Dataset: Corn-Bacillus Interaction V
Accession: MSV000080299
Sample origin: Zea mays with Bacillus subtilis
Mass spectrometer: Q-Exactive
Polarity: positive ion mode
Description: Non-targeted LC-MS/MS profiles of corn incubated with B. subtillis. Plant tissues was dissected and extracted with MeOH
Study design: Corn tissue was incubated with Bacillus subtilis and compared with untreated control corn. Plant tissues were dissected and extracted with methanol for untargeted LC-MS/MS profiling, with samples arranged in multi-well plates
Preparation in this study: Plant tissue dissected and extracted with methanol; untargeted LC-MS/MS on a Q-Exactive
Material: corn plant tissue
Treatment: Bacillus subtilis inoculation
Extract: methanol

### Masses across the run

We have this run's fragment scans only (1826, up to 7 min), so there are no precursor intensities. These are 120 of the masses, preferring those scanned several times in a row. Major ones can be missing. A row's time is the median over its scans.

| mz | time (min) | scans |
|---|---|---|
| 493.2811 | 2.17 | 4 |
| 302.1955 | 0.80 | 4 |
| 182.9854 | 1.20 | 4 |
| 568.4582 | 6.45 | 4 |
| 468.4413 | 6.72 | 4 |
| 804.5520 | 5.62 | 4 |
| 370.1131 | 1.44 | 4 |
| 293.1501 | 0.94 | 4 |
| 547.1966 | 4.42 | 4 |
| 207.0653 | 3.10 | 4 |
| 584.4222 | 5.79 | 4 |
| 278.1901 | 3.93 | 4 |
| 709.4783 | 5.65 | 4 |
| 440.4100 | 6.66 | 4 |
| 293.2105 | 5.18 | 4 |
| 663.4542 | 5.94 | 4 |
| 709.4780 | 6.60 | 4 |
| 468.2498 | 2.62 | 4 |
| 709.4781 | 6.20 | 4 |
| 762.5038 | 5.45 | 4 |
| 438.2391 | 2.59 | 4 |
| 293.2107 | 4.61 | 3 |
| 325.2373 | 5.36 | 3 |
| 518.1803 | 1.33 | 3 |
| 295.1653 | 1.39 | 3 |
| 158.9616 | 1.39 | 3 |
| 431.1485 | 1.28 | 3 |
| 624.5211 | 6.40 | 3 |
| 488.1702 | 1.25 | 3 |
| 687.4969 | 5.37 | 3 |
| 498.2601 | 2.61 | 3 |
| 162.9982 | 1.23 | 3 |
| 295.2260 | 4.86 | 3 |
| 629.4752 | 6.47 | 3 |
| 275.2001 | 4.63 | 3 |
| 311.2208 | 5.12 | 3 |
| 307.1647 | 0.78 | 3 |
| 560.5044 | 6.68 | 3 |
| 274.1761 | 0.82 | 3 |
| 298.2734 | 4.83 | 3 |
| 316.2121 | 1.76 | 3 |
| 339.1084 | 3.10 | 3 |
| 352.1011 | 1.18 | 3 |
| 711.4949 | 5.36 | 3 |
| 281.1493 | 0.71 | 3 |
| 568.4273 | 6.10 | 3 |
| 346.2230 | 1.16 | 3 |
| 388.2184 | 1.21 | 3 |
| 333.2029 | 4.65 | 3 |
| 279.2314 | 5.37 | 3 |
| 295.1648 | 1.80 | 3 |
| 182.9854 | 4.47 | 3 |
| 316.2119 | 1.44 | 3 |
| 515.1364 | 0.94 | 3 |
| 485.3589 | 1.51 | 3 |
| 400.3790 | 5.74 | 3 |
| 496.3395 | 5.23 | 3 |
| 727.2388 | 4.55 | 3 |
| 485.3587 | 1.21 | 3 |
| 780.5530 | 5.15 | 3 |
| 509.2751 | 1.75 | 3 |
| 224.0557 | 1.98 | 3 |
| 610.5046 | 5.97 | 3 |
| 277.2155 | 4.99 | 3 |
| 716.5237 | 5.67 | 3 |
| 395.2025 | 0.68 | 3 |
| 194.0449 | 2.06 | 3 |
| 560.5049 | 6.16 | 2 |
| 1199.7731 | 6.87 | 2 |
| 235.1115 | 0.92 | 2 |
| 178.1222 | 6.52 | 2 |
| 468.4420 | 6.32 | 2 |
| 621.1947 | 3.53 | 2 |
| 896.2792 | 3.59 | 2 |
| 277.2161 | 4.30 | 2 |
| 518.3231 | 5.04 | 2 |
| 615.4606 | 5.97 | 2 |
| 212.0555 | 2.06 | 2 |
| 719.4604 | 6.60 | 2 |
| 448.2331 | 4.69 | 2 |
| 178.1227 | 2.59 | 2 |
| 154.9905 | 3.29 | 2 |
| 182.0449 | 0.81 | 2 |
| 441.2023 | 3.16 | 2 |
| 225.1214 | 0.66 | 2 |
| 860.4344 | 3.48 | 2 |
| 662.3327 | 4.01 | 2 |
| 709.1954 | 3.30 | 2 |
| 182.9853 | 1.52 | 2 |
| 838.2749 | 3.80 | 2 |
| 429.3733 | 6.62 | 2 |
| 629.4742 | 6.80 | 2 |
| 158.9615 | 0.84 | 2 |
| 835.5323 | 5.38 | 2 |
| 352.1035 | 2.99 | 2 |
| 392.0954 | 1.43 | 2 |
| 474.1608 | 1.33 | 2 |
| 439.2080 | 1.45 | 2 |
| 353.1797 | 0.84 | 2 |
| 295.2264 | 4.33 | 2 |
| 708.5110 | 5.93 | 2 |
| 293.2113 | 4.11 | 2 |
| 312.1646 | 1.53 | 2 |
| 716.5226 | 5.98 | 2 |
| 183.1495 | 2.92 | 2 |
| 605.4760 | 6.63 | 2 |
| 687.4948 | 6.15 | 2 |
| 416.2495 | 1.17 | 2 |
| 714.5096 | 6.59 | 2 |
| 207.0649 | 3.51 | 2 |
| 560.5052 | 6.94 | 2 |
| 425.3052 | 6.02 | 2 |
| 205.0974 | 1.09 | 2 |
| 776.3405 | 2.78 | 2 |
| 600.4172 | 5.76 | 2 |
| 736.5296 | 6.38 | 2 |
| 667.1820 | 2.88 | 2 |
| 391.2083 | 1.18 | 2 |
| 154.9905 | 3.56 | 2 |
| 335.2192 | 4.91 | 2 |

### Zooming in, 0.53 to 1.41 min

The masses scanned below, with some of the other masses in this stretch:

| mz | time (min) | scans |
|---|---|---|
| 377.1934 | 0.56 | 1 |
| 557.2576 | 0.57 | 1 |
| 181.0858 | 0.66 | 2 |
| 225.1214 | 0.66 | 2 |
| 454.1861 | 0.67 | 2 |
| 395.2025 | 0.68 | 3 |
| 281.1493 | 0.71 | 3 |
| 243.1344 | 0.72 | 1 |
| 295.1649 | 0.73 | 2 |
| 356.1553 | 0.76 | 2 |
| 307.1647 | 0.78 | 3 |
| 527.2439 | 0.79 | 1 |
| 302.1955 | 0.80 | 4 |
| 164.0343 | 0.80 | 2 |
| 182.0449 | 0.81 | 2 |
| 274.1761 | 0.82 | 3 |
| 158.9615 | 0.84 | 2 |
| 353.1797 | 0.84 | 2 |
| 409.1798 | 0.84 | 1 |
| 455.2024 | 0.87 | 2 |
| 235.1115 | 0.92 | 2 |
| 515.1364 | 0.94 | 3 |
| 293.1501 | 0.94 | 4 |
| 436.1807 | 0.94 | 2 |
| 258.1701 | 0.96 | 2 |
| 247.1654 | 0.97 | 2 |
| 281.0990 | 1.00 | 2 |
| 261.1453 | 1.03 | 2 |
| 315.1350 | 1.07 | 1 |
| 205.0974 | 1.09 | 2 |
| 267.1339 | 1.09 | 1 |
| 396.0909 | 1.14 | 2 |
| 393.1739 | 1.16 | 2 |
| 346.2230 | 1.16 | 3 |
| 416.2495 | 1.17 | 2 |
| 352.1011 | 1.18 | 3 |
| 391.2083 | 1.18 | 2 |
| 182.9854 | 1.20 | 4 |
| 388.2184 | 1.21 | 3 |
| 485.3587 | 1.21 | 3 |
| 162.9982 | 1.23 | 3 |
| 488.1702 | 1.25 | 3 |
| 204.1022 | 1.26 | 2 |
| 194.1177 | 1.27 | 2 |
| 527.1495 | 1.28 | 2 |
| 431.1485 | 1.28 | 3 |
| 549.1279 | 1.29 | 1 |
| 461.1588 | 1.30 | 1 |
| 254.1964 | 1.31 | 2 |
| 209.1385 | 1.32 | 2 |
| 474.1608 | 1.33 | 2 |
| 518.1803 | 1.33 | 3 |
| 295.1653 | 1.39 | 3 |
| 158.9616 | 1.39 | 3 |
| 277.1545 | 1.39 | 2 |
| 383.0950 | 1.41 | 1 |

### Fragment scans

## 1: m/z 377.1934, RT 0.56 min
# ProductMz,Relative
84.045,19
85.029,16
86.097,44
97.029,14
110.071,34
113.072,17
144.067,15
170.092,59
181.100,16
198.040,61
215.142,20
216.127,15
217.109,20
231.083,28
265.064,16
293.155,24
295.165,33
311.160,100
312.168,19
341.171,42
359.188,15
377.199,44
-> Ion formula probably C16H29N2O8+. Another ion of the same compound would help confirm this.
Assigned peaks: 84.045: C4H6NO+; 85.029: C4H5O2+; 86.097: C5H12N+; 97.029: C5H5O2+; 198.040: C8H8NO5+; 215.142: C15H19O+; 216.127: C13H16N2O+•; 231.083: C5H15N2O8+; 295.165: C15H23N2O4+; 311.160: C15H23N2O5+; 312.168: C15H24N2O5+•; 341.171: C16H25N2O6+

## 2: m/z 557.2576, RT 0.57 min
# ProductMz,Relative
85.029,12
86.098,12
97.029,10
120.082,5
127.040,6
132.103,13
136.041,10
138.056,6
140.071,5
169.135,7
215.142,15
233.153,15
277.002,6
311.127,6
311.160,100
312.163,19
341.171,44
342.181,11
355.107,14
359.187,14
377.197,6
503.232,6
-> Precursor loses C12H20O10 to 233.153. Small ions: 140.071 C7H10NO2+, 97.029 C5H5O2+, 85.029 C4H5O2+. No confident formula. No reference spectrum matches.

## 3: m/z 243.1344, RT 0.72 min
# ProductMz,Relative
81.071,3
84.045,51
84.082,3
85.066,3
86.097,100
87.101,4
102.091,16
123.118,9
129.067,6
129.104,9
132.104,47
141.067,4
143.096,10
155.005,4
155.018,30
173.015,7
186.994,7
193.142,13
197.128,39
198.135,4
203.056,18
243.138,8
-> Likely formula C11H18N2O4 ([M+H]+, ion C11H19N2O4+). A better scan would help confirm this.
Possible structures for C11H18N2O4 [M+H]+ (probability): 3-(5-butan-2-yl-3,6-dioxopiperazin-2-yl)propanoic acid, CCC(C)C1NC(=O)C(CCC(=O)O)NC1=O 0.07; PyroglutamylIsoleucine, CCC(C)C(NC(=O)C1CCC(=O)N1)C(=O)O 0.05; Pyroglutamylleucine, CC(C)CC(NC(=O)C1CCC(=O)N1)C(=O)O 0.05; something else 0.83
Assigned peaks: 84.045: C4H6NO+; 86.097: C5H12N+; 102.091: C5H12NO+; 129.067: C5H9N2O2+; 197.128: C10H17N2O2+

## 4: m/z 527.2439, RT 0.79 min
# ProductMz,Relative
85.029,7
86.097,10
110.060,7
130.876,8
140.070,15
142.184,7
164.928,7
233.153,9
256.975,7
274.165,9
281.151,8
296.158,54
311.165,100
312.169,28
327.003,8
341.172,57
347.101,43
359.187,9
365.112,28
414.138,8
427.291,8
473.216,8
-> Small ions: 86.097 C5H12N+, 85.029 C4H5O2+. No confident formula. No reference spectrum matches.

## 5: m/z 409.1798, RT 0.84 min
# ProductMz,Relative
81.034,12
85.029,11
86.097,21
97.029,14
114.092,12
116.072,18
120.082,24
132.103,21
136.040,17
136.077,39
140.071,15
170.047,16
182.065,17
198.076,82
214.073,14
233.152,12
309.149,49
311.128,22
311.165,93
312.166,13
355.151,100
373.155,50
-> Ion formula probably C16H29N2O10+. A better scan would help confirm this.

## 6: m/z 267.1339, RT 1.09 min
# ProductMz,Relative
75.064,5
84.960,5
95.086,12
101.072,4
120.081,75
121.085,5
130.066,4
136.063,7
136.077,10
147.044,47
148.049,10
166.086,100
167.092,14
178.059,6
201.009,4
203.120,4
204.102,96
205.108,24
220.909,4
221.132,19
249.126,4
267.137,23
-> Likely formula C13H18N2O4 ([M+H]+, ion C13H19N2O4+).
Assigned peaks: 95.086: C7H11+; 120.081: C8H10N+; 147.044: C9H7O2+; 166.086: C9H12NO2+; 204.102: C12H14NO2+; 267.137: C13H19N2O4+ precursor

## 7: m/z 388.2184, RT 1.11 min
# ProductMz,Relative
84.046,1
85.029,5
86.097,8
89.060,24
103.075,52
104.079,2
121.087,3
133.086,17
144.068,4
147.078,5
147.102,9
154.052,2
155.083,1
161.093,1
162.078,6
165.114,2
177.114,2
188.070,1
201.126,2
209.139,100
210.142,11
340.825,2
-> Likely formula C15H30O10 ([M+NH4]+, ion C15H34NO10+). Class: Organooxygen compounds.
Possible structures for C15H30O10 [M+NH4]+ (probability): COCCOCCOCCOCCOC1OC(CO)C(O)C(O)C1O (in silico) 0.22; something else 0.78
Assigned peaks: 85.029: C4H5O2+; 89.060: C4H9O2+; 103.075: C5H11O2+; 133.086: C6H13O3+; 147.102: C7H15O3+; 209.139: C9H21O5+

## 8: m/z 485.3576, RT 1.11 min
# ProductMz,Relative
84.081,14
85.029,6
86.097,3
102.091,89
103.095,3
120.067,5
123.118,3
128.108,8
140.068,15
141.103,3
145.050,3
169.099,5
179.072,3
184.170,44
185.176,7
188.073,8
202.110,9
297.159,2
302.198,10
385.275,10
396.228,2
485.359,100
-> Likely formula C26H48N2O6 ([M+H]+, ion C26H49N2O6+).
Possible structures for C26H48N2O6 [M+H]+ (probability): CC1(C)CC(OC(=O)CCC(=O)OC2CC(C)(C)N(CCO)C(C)(C)C2)CC(C)(C)N1CCO 0.49; CCON1C(C)(C)CC(OC(=O)CCC(=O)OC2CC(C)(C)N(OCC)C(C)(C)C2)CC1(C)C 0.05; something else 0.46
Assigned peaks: 84.081: C5H10N+; 85.029: C4H5O2+; 102.091: C5H12NO+; 184.170: C11H22NO+; 302.198: C15H28NO5+; 385.275: C25H37O3+; 485.359: C26H49N2O6+ precursor

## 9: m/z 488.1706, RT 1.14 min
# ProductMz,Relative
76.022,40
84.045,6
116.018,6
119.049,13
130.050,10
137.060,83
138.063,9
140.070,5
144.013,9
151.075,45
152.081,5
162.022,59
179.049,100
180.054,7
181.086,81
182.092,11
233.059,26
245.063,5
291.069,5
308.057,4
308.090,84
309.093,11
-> Likely formula C20H29N3O9S ([M+H]+, ion C20H30N3O9S+).
Possible structures for C20H29N3O9S [M+H]+ (probability): COc1cc(C(CCO)SCC(NC(=O)CCC(N)C(=O)O)C(=O)NCC(=O)O)ccc1O (in silico) 0.18; COc1cc(CC(CO)SCC(NC(=O)CCC(N)C(=O)O)C(=O)NCC(=O)O)ccc1O 0.06; something else 0.76
Assigned peaks: 76.022: C2H6NS+; 84.045: C4H6NO+; 119.049: C8H7O+; 130.050: C5H8NO3+; 137.060: C8H9O2+; 140.070: C7H10NO2+; 151.075: C9H11O2+; 162.022: C5H8NO3S+; 181.086: C10H13O3+; 291.069: C15H15O4S+

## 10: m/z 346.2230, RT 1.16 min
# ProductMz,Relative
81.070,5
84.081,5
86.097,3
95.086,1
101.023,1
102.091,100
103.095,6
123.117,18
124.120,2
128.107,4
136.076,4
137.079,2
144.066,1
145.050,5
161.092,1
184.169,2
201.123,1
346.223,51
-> Likely formula C17H31NO6 ([M+H]+, ion C17H32NO6+).
Possible structures for C17H31NO6 [M+H]+ (probability): CC1(C)CC(OC(=O)CCC(=O)OCCO)CC(C)(C)N1CCO (in silico) 0.16; CC1(C)CC(OCCOC(=O)CCC(=O)O)CC(C)(C)N1CCO (in silico) 0.05; something else 0.79
Assigned peaks: 81.070: C6H9+; 84.081: C5H10N+; 102.091: C5H12NO+; 123.117: C9H15+; 136.076: C8H10NO+; 145.050: C6H9O4+; 346.223: C17H32NO6+ precursor

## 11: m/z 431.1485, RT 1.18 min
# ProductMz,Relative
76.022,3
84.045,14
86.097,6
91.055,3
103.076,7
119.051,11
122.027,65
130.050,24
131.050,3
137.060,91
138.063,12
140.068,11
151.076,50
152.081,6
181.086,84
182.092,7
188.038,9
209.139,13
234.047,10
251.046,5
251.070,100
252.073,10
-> Likely formula C18H26N2O8S ([M+H]+, ion C18H27N2O8S+). Class: Carboxylic acids and derivatives.
Possible structures for C18H26N2O8S [M+H]+ (probability): COc1cc(C(CCO)SCC(NC(=O)CCC(N)C(=O)O)C(=O)O)ccc1O (in silico) 0.11; something else 0.89
Assigned peaks: 84.045: C4H6NO+; 86.097: C5H12N+; 103.076: C5H11O2+; 122.027: C3H8NO2S+; 130.050: C5H8NO3+; 137.060: C8H9O2+; 151.076: C9H11O2+; 181.086: C10H13O3+; 188.038: C7H10NO3S+; 209.139: C9H21O5+; 234.047: C11H10N2O2S+•

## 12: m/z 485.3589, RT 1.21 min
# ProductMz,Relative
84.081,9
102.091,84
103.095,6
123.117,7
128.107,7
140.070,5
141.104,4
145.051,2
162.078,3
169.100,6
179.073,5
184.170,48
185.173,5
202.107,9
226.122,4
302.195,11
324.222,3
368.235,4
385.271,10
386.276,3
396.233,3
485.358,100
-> Likely formula C26H48N2O6 ([M+H]+, ion C26H49N2O6+).
Possible structures for C26H48N2O6 [M+H]+ (probability): CC1(C)CC(OC(=O)CCC(=O)OC2CC(C)(C)N(CCO)C(C)(C)C2)CC(C)(C)N1CCO 0.49; CCON1C(C)(C)CC(OC(=O)CCC(=O)OC2CC(C)(C)N(OCC)C(C)(C)C2)CC1(C)C 0.05; something else 0.46
Assigned peaks: 84.081: C5H10N+; 102.091: C5H12NO+; 123.117: C9H15+; 128.107: C7H14NO+; 140.070: C7H10NO2+; 184.170: C11H22NO+; 202.107: C9H16NO4+; 226.122: C15H16NO+; 302.195: C15H28NO5+; 385.271: C20H37N2O5+; 485.358: C26H49N2O6+ precursor

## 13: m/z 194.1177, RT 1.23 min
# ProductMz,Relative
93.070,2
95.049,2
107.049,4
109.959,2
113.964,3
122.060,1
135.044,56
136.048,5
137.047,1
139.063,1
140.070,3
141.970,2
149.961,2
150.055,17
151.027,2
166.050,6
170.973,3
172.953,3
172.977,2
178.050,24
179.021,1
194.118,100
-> Ion formula C11H16NO2+; adduct and structure open.
Assigned peaks: 107.049: C7H7O+; 135.044: C8H7O2+; 140.070: C7H10NO2+; 150.055: C8H8NO2+; 194.118: C11H16NO2+ precursor

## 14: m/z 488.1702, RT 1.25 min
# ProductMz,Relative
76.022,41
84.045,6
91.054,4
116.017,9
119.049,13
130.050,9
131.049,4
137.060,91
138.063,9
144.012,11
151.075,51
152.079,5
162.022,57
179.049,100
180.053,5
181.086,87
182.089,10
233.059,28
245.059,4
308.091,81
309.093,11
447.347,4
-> Likely formula C20H29N3O9S ([M+H]+, ion C20H30N3O9S+).
Possible structures for C20H29N3O9S [M+H]+ (probability): COc1cc(C(CCO)SCC(NC(=O)CCC(N)C(=O)O)C(=O)NCC(=O)O)ccc1O (in silico) 0.18; COc1cc(CC(CO)SCC(NC(=O)CCC(N)C(=O)O)C(=O)NCC(=O)O)ccc1O 0.06; something else 0.76
Assigned peaks: 76.022: C2H6NS+; 84.045: C4H6NO+; 116.017: C4H6NOS+; 119.049: C8H7O+; 130.050: C5H8NO3+; 131.049: C9H7O+; 137.060: C8H9O2+; 144.012: C5H6NO2S+; 151.075: C9H11O2+; 162.022: C5H8NO3S+; 181.086: C10H13O3+

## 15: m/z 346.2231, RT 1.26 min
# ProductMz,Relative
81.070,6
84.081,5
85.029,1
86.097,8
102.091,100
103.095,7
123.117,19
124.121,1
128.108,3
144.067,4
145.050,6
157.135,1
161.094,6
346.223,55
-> Likely formula C17H31NO6 ([M+H]+, ion C17H32NO6+).
Possible structures for C17H31NO6 [M+H]+ (probability): CC1(C)CC(OC(=O)CCC(=O)OCCO)CC(C)(C)N1CCO (in silico) 0.16; CC1(C)CC(OCCOC(=O)CCC(=O)O)CC(C)(C)N1CCO (in silico) 0.05; something else 0.79
Assigned peaks: 81.070: C6H9+; 84.081: C5H10N+; 86.097: C5H12N+; 102.091: C5H12NO+; 123.117: C9H15+; 145.050: C6H9O4+; 346.223: C17H32NO6+ precursor

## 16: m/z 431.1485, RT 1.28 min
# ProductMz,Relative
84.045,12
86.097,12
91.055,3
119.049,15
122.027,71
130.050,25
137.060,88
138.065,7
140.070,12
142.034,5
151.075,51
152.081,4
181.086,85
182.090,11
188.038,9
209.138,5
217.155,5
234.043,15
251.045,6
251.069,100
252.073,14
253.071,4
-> Likely formula C18H26N2O8S ([M+H]+, ion C18H27N2O8S+). Class: Carboxylic acids and derivatives.
Possible structures for C18H26N2O8S [M+H]+ (probability): COc1cc(C(CCO)SCC(NC(=O)CCC(N)C(=O)O)C(=O)O)ccc1O (in silico) 0.11; something else 0.89
Assigned peaks: 84.045: C4H6NO+; 86.097: C5H12N+; 119.049: C8H7O+; 122.027: C3H8NO2S+; 130.050: C5H8NO3+; 137.060: C8H9O2+; 140.070: C7H10NO2+; 142.034: C2H8NO6+; 151.075: C9H11O2+; 181.086: C10H13O3+; 188.038: C7H10NO3S+; 209.138: C9H21O5+; 217.155: C10H21N2O3+; 234.043: C8H12NO5S+; 253.071: C12H13O6+

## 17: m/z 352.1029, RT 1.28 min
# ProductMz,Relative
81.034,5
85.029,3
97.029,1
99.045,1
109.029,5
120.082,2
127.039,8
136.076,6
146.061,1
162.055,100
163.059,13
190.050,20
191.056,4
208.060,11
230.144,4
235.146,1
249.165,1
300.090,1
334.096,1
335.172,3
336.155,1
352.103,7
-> Ion formula C16H18NO8+; adduct and structure open. Another ion of the same compound would help confirm this.
Assigned peaks: 81.034: C5H5O+; 109.029: C6H5O2+; 127.039: C6H7O3+; 136.076: C8H10NO+; 162.055: C9H8NO2+; 190.050: C10H8NO3+; 208.060: C10H10NO4+; 352.103: C16H18NO8+ precursor

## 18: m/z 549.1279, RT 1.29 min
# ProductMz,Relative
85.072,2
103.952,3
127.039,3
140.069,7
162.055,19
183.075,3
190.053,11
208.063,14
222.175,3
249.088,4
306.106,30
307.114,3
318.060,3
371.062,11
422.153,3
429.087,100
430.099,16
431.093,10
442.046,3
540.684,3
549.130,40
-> Reads as siloxane background ion.

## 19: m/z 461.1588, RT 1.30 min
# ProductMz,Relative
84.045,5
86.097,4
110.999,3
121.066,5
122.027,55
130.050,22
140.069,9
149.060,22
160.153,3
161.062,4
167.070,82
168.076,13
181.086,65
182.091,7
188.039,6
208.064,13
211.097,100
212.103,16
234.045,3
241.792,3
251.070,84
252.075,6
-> Ion formula C19H29N2O9S+; adduct and structure open. Class: Carboxylic acids and derivatives.
Assigned peaks: 84.045: C4H6NO+; 121.066: C8H9O+; 122.027: C3H8NO2S+; 130.050: C5H8NO3+; 149.060: C9H9O2+; 167.070: C9H11O3+; 181.086: C10H13O3+; 188.039: C3H10NO8+; 208.064: C7H14NO4S+; 211.097: C11H15O4+; 212.103: C11H16O4+•

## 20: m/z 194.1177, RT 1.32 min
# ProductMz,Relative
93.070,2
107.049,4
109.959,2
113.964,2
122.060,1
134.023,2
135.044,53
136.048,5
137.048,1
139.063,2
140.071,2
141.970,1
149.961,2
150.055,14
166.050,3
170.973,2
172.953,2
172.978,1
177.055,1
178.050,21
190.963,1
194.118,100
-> Ion formula C11H16NO2+; adduct and structure open.
Assigned peaks: 107.049: C7H7O+; 135.044: C8H7O2+; 140.071: C7H10NO2+; 150.055: C8H8NO2+; 194.118: C11H16NO2+ precursor

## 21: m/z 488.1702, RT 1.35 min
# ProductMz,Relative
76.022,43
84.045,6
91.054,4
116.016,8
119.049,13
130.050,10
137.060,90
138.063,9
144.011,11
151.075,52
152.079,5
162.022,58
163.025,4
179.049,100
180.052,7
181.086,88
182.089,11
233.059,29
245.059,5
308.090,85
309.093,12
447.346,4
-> Likely formula C20H29N3O9S ([M+H]+, ion C20H30N3O9S+).
Possible structures for C20H29N3O9S [M+H]+ (probability): COc1cc(C(CCO)SCC(NC(=O)CCC(N)C(=O)O)C(=O)NCC(=O)O)ccc1O (in silico) 0.18; COc1cc(CC(CO)SCC(NC(=O)CCC(N)C(=O)O)C(=O)NCC(=O)O)ccc1O 0.06; something else 0.76
Assigned peaks: 76.022: C2H6NS+; 84.045: C4H6NO+; 116.016: C4H6NOS+; 119.049: C8H7O+; 130.050: C5H8NO3+; 137.060: C8H9O2+; 144.011: C5H6NO2S+; 151.075: C9H11O2+; 162.022: C5H8NO3S+; 181.086: C10H13O3+

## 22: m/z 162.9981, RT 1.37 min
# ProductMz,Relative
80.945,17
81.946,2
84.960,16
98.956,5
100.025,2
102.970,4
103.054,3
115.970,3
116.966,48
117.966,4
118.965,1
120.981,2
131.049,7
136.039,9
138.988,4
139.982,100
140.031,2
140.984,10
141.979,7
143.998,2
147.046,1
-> Reads as inorganic or metal-containing ion.

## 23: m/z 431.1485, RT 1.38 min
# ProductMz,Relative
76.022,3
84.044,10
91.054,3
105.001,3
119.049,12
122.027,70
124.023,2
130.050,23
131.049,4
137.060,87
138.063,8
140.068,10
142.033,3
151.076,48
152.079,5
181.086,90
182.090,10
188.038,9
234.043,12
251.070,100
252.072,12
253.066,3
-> Likely formula C18H26N2O8S ([M+H]+, ion C18H27N2O8S+).
Possible structures for C18H26N2O8S [M+H]+ (probability): COc1cc(C(CCO)SCC(NC(=O)CCC(N)C(=O)O)C(=O)O)ccc1O (in silico) 0.11; something else 0.89
Assigned peaks: 84.044: C4H6NO+; 119.049: C8H7O+; 122.027: C3H8NO2S+; 130.050: C5H8NO3+; 137.060: C8H9O2+; 151.076: C9H11O2+; 181.086: C10H13O3+; 188.038: C7H10NO3S+; 234.043: C8H12NO5S+

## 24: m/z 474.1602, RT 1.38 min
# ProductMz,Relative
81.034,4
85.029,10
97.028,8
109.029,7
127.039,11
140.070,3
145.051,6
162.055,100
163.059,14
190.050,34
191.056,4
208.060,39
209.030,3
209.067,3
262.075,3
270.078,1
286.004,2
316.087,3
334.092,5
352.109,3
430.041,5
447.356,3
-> Ion formula probably C20H28NO12+.
Assigned peaks: 81.034: C5H5O+; 85.029: C4H5O2+; 97.028: C5H5O2+; 109.029: C6H5O2+; 127.039: C6H7O3+; 162.055: C9H8NO2+; 190.050: C10H8NO3+; 208.060: C10H10NO4+

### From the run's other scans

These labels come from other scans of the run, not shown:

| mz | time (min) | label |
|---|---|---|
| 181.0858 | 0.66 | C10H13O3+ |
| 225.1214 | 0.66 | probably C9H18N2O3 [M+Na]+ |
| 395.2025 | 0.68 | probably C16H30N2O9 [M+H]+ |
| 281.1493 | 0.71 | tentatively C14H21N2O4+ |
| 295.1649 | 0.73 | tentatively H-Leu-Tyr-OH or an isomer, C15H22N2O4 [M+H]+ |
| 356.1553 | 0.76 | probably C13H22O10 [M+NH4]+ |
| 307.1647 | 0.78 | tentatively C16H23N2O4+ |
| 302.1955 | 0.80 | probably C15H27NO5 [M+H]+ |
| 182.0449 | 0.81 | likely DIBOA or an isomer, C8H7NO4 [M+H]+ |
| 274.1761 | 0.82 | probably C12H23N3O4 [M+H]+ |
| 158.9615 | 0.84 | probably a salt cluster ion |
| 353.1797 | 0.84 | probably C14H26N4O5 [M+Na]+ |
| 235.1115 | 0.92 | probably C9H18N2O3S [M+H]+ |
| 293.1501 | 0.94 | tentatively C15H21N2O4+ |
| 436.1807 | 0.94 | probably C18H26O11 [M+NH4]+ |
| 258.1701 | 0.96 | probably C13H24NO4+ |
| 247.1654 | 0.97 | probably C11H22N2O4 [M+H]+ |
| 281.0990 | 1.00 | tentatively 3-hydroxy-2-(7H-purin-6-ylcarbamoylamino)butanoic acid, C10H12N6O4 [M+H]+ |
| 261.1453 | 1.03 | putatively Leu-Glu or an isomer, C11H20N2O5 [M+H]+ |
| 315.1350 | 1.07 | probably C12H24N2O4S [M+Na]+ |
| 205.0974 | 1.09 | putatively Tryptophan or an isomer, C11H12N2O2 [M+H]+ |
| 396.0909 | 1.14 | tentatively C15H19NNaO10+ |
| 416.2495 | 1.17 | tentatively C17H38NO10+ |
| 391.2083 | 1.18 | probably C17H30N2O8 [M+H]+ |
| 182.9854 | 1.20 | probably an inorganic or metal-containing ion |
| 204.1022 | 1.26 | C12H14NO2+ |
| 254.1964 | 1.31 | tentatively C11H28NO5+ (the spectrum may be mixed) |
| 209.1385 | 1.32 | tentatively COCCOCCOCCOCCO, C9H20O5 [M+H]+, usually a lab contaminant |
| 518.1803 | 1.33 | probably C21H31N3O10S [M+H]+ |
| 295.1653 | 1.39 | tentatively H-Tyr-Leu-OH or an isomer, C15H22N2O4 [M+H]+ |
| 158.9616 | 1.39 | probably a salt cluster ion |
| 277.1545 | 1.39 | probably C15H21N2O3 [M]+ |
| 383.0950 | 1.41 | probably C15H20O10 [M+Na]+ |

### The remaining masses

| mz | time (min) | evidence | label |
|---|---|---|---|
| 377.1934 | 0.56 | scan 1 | tentatively C16H29N2O8+ |
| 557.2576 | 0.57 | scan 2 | unlabelled |
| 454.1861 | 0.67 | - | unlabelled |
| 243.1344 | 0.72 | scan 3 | probably C11H18N2O4 [M+H]+ |
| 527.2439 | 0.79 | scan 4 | unlabelled |
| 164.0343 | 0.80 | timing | probably [M+H-H2O]+ of the molecule that gives 182.0449 (likely DIBOA or an isomer) |
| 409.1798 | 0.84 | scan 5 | tentatively C16H29N2O10+ |
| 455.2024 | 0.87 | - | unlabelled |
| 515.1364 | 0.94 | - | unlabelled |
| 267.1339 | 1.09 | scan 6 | probably C13H18N2O4 [M+H]+ |
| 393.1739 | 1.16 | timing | probably [M+Na]+ of the molecule that gives 388.2184 (C15H30O10) |
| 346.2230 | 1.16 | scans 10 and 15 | probably C17H31NO6 [M+H]+ |
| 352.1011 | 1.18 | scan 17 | probably C16H18NO8+ |
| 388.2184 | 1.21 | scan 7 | probably C15H30O10 [M+NH4]+ |
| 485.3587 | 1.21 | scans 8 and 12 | probably C26H48N2O6 [M+H]+ |
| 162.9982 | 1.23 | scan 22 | probably an inorganic or metal-containing ion |
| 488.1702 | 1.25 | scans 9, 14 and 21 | probably C20H29N3O9S [M+H]+ |
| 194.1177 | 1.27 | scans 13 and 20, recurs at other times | C11H16NO2+ (perhaps background, or a peak's tail) |
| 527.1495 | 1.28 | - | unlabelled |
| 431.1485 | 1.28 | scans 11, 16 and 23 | probably C18H26N2O8S [M+H]+ |
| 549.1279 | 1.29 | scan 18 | probably a siloxane background ion |
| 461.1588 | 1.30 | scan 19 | C19H29N2O9S+ |
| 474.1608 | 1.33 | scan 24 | tentatively C20H28NO12+ |

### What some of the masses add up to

- At 0.81 min, 2 masses probably come from one molecule, likely DIBOA or an isomer (C8H7NO4): 182.0449 [M+H]+ and 164.0343 [M+H-H2O]+.
- At 1.21 min, 2 masses probably come from one molecule, C15H30O10: 388.2184 [M+NH4]+ and 393.1739 [M+Na]+.